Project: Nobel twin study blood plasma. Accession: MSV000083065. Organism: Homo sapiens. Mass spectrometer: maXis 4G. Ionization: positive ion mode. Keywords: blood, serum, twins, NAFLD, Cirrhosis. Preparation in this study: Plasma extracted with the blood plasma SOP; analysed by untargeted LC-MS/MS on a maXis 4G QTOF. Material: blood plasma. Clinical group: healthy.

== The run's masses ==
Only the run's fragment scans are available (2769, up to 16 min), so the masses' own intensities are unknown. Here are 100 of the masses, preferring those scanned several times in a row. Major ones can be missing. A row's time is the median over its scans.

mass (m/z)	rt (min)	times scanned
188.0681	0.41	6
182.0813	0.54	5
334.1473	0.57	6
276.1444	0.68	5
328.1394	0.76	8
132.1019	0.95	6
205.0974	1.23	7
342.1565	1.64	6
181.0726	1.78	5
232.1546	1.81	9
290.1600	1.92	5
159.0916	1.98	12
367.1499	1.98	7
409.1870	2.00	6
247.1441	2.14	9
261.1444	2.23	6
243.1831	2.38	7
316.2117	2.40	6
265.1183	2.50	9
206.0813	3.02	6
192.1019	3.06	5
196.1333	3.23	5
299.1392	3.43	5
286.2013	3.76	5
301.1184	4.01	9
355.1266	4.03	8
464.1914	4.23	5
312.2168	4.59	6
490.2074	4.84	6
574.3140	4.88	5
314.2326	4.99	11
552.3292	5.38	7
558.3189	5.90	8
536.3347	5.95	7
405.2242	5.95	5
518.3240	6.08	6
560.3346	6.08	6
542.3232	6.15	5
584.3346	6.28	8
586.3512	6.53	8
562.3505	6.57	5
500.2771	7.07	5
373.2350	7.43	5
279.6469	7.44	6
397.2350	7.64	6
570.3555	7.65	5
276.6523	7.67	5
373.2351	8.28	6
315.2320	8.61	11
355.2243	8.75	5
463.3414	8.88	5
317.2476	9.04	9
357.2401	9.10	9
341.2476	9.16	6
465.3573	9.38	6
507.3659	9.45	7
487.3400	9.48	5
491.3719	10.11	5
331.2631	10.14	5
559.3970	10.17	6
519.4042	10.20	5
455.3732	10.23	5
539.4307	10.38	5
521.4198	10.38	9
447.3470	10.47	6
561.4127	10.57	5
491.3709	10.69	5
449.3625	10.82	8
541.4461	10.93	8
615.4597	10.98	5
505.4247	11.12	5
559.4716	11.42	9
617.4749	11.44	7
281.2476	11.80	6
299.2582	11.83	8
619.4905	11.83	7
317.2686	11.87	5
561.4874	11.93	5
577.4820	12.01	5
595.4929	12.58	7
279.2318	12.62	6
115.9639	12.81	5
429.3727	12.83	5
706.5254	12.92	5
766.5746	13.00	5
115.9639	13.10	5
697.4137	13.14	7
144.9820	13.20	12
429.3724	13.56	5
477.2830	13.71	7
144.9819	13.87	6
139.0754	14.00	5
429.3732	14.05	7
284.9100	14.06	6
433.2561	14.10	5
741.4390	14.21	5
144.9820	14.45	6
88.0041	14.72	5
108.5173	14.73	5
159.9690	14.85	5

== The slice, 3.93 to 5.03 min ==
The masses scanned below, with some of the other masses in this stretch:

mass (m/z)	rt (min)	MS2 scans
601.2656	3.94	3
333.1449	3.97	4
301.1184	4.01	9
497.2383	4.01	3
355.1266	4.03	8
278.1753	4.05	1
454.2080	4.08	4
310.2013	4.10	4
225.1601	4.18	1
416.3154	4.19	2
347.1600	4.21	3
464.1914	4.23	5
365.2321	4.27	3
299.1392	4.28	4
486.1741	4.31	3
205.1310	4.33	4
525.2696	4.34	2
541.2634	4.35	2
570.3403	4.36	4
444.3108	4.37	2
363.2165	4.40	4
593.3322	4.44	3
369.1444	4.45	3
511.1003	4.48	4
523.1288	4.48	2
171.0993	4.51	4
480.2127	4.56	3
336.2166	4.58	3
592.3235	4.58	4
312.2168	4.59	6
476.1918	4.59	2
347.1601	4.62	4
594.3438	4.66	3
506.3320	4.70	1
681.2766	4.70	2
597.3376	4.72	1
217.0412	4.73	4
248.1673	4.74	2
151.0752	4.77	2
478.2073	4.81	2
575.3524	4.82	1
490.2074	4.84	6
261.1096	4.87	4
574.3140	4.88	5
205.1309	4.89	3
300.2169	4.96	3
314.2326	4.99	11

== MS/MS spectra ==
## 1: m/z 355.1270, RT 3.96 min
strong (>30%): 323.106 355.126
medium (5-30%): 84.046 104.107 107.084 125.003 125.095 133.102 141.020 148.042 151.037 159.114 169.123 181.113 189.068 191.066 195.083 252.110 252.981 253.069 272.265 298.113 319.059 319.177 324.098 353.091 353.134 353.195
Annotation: Tentative composition C17H20N2NaO5+. A better scan would help confirm this.

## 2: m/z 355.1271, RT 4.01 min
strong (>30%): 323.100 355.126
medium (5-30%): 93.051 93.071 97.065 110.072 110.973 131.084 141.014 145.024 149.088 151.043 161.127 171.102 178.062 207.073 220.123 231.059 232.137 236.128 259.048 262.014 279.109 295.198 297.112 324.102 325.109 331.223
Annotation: Tentative composition C17H20N2NaO5+. This ion alone may not settle the call.
Annotated peaks:
- 93.071 C7H9+
- 97.065 C6H9O+
- 131.084 C10H11+
- 145.024 C4H5N2O4+
- 171.102 C9H15O3+
- 178.062 C11H9NNa+
- 207.073 C8H12N2NaO3+
- 236.128 C13H18NO3+
- 279.109 C14H17NO5+•
- 323.100 C16H16N2NaO4+
- 355.126 C17H20N2NaO5+ (precursor)

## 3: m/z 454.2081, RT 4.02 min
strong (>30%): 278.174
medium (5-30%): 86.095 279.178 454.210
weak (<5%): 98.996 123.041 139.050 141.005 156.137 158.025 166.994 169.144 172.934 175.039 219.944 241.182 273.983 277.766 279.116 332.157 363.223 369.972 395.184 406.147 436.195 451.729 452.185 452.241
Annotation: Ion C22H32NO9+, likely [M+H]+ of C22H31NO9; structure open. A better scan would help confirm this.
Annotated peaks:
- 278.174 C16H24NO3+
- 454.210 C22H32NO9+ (precursor)
Structure candidates for C22H31NO9 [M+H]+, most likely first:
- 0.10 O=C(O)C1OC(Oc2cc(CCCCC(=O)N3CCCCC3)ccc2O)C(O)C(O)C1O (in silico)
- 0.08 O=C(O)C1OC(Oc2ccc(CCCCC(=O)N3CCCCC3)cc2O)C(O)C(O)C1O (in silico)
- 0.82 not listed

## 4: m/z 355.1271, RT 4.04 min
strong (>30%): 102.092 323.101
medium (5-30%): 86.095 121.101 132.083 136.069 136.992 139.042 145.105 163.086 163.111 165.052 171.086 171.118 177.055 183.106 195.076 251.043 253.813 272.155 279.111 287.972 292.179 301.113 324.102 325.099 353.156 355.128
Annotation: Tentative composition C17H20N2NaO5+. A better scan would help confirm this.

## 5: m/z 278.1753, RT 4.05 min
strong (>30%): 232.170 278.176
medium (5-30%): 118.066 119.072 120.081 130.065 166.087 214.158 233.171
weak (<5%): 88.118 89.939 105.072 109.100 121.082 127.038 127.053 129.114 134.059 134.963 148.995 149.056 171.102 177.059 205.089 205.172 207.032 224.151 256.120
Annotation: Ion C16H24NO3+, likely [M+H]+ of C16H23NO3; structure open. Likely class: Carboxylic acids and derivatives.
Annotated peaks:
- 118.066 C8H8N+
- 119.072 C8H9N+•
- 120.081 C8H10N+
- 130.065 C9H8N+
- 166.087 C9H12NO2+
- 214.158 C15H20N+
- 232.170 C15H22NO+
- 278.176 C16H24NO3+ (precursor)
Structure candidates for C16H23NO3 [M+H]+, most likely first:
- 0.18 CCCCCC(=O)CNC(Cc1ccccc1)C(=O)O (in silico)
- 0.82 not listed

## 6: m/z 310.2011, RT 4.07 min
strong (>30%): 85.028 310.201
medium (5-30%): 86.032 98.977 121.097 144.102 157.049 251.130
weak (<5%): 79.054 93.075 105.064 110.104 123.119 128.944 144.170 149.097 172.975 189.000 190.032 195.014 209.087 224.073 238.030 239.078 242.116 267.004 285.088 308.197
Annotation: Ion C17H28NO4+, likely [M+H]+ of C17H27NO4; structure open.
Annotated peaks:
- 79.054 C6H7+
- 85.028 C4H5O2+
- 144.102 C7H14NO2+
- 157.049 C7H9O4+

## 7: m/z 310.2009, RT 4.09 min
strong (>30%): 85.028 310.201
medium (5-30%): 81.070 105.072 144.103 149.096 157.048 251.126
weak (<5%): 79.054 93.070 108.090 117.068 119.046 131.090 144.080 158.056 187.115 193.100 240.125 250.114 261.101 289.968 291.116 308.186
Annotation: Fragments are those of a acylcarnitine. Mass fits CAR 10:3, C17H27NO4, as [M+H]+.
Annotated peaks:
- 79.054 C6H7+
- 81.070 C6H9+
- 85.028 C4H5O2+
- 149.096 C10H13O+
- 157.048 C7H9O4+
- 310.201 C17H28NO4+ (precursor)

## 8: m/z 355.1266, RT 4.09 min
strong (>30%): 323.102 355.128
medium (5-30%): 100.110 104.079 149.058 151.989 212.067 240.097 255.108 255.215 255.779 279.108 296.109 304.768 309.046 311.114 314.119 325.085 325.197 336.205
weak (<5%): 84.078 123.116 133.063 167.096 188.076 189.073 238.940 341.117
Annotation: Ion formula C17H20N2NaO5+; adduct and structure open. This ion alone may not settle the call.

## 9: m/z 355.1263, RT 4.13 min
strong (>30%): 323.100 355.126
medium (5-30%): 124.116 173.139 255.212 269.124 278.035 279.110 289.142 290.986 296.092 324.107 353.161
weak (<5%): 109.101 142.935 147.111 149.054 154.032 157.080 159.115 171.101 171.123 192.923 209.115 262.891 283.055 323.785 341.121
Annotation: Tentative composition C17H20N2NaO5+. A better scan would help confirm this.
Annotated peaks:
- 279.110 C15H16N2NaO2+
- 296.092 C17H14NO4+
- 323.100 C16H16N2NaO4+
- 324.107 C16H17N2NaO4+•
- 355.126 C17H20N2NaO5+ (precursor)

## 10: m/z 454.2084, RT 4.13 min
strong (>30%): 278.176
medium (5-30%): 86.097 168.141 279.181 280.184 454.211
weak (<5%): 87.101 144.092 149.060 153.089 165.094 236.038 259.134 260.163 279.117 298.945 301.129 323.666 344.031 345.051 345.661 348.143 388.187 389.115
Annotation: Ion formula C22H32NO9+; adduct and structure open.

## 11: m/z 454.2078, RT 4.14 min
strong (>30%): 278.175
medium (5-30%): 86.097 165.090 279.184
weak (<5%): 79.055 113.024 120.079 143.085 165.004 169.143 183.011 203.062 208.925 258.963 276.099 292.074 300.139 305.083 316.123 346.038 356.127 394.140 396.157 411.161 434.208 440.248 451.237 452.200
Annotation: Tentative composition C22H32NO9+.
Annotated peaks:
- 86.097 C5H12N+
- 165.090 C10H13O2+
- 278.175 C16H24NO3+

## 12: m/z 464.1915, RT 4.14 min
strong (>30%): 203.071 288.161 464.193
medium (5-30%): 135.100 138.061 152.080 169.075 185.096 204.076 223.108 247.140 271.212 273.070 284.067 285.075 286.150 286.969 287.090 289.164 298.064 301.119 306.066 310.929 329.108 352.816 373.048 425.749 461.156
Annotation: Tentative composition C23H30NO9+. A better scan would help confirm this.

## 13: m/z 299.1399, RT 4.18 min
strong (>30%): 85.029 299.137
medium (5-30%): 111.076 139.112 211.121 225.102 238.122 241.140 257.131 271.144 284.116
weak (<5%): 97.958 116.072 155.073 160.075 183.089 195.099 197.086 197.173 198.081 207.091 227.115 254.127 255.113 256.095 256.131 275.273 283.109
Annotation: Tentative composition C17H19N2O3+. A better scan would help confirm this.
Annotated peaks:
- 85.029 C4H5O2+
- 139.112 C9H15O+
- 160.075 C10H10NO+
- 207.091 C14H11N2+
- 225.102 C14H13N2O+
- 238.122 C16H16NO+
- 255.113 C15H15N2O2+
- 271.144 C16H19N2O2+
- 284.116 C16H16N2O3+•
- 299.137 C17H19N2O3+ (precursor)
Structure candidates, most likely first:
- 0.05 COC(=O)C1=C(C)NC(C)=C(C(=O)OC)C1c1ccccc1N as [M+H-H2O]+
- 0.03 CCOC(=O)c1cc(=O)c2c([nH]1)c(C)cc1c(C)c(C)[nH]c12 as [M+H]+
- 0.03 COC(=O)N1C(=O)C(=Cc2[nH]c(C)cc2C)C2=CCCC=C21 as [M+H]+
- 0.89 not listed

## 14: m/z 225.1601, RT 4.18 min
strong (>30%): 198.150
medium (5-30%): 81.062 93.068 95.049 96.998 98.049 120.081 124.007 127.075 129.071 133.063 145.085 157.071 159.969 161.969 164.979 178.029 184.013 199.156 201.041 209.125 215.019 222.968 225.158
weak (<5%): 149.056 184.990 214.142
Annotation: Tentative composition C12H21N2O2+.

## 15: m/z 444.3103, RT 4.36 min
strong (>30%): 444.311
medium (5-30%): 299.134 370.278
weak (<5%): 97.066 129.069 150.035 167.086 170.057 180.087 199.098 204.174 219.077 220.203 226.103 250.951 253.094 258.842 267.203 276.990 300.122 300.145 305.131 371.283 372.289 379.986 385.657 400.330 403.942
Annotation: By mass alone: 167.086 C13H11+, 129.069 C10H9+. Formula: undetermined. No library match.

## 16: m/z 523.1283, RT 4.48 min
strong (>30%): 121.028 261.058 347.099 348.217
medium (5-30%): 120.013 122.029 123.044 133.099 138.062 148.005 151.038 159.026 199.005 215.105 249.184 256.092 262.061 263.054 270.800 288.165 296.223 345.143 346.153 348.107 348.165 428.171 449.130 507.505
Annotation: By mass alone: 123.044 C7H7O2+. Formula: undetermined. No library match.

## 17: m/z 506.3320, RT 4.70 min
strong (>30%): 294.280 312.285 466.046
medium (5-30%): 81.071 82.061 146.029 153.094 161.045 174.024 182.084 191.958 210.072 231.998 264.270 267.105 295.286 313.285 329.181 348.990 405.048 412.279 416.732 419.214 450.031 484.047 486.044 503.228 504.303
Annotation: Tentative composition C25H48NO9+.

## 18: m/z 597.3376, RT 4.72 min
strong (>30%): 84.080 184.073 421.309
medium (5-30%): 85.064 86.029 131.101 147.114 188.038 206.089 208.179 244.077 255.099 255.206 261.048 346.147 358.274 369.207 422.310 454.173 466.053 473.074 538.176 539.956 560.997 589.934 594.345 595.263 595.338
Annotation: By mass alone: 84.080 C5H10N+. Often a marker: 84.080 (lysine or pipecolate immonium); isomers are possible. Formula: undetermined. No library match.

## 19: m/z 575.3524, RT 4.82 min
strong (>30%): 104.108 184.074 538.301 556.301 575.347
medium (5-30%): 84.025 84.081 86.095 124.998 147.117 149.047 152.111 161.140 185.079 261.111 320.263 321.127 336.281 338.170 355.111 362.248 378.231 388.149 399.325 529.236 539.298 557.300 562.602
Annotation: By mass alone: 147.117 C11H15+, 84.081 C5H10N+. Often a marker: 84.081 (lysine or pipecolate immonium); isomers are possible. Formula: undetermined. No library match.

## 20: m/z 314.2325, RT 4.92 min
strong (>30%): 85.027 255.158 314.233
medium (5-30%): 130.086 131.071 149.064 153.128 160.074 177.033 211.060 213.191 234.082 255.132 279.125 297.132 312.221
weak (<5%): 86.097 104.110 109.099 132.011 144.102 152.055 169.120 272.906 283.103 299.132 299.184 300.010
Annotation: Fragments are those of a acylcarnitine. Mass fits CAR 10:1, C17H31NO4, as [M+H]+.
Annotated peaks:
- 85.027 C4H5O2+
- 86.097 C5H12N+
- 130.086 C6H12NO2+
- 131.071 C6H11O3+
- 144.102 C7H14NO2+
- 153.128 C10H17O+
- 255.158 C14H23O4+
- 314.233 C17H32NO4+ (precursor)

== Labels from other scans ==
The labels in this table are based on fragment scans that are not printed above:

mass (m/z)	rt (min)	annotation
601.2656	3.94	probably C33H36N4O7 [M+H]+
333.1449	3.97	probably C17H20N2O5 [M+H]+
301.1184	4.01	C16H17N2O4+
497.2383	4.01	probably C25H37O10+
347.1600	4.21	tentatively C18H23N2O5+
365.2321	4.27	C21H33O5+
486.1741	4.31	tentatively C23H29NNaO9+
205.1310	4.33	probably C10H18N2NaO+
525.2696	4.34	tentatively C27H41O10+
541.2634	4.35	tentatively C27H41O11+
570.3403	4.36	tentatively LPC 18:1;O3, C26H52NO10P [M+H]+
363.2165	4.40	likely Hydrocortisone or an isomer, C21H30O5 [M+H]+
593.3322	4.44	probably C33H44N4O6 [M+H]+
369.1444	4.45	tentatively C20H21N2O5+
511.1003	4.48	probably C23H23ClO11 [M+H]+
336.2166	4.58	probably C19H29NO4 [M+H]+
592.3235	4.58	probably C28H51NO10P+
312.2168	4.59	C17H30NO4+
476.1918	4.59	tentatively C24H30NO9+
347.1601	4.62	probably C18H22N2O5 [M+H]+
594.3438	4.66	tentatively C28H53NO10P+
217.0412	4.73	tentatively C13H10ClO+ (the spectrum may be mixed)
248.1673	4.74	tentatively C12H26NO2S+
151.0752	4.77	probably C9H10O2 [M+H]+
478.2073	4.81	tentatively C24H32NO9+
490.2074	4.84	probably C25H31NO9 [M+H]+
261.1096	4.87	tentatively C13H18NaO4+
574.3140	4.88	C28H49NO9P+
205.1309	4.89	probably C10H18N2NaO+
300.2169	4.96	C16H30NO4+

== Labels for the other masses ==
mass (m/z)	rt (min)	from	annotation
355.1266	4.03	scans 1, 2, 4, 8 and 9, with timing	probably [M+Na]+ of the molecule that gives 333.1449 (C17H20N2O5)
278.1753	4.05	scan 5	probably C16H23NO3 [M+H]+
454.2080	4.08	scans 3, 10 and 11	probably C22H31NO9 [M+H]+
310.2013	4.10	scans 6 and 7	CAR 10:3, C17H27NO4 [M+H]+
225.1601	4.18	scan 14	tentatively C12H21N2O2+
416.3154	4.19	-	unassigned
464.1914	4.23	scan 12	tentatively C23H30NO9+
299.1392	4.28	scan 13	tentatively C17H19N2O3+
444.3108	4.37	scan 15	unassigned
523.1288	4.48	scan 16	unassigned
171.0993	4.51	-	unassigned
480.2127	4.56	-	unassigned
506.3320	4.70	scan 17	tentatively C25H48NO9+
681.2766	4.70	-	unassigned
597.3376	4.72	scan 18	unassigned
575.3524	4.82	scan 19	unassigned
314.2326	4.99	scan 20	CAR 10:1, C17H31NO4 [M+H]+

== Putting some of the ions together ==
- At 3.97 min, 2 masses probably come from one molecule, C17H20N2O5: 333.1449 [M+H]+ and 355.1266 [M+Na]+.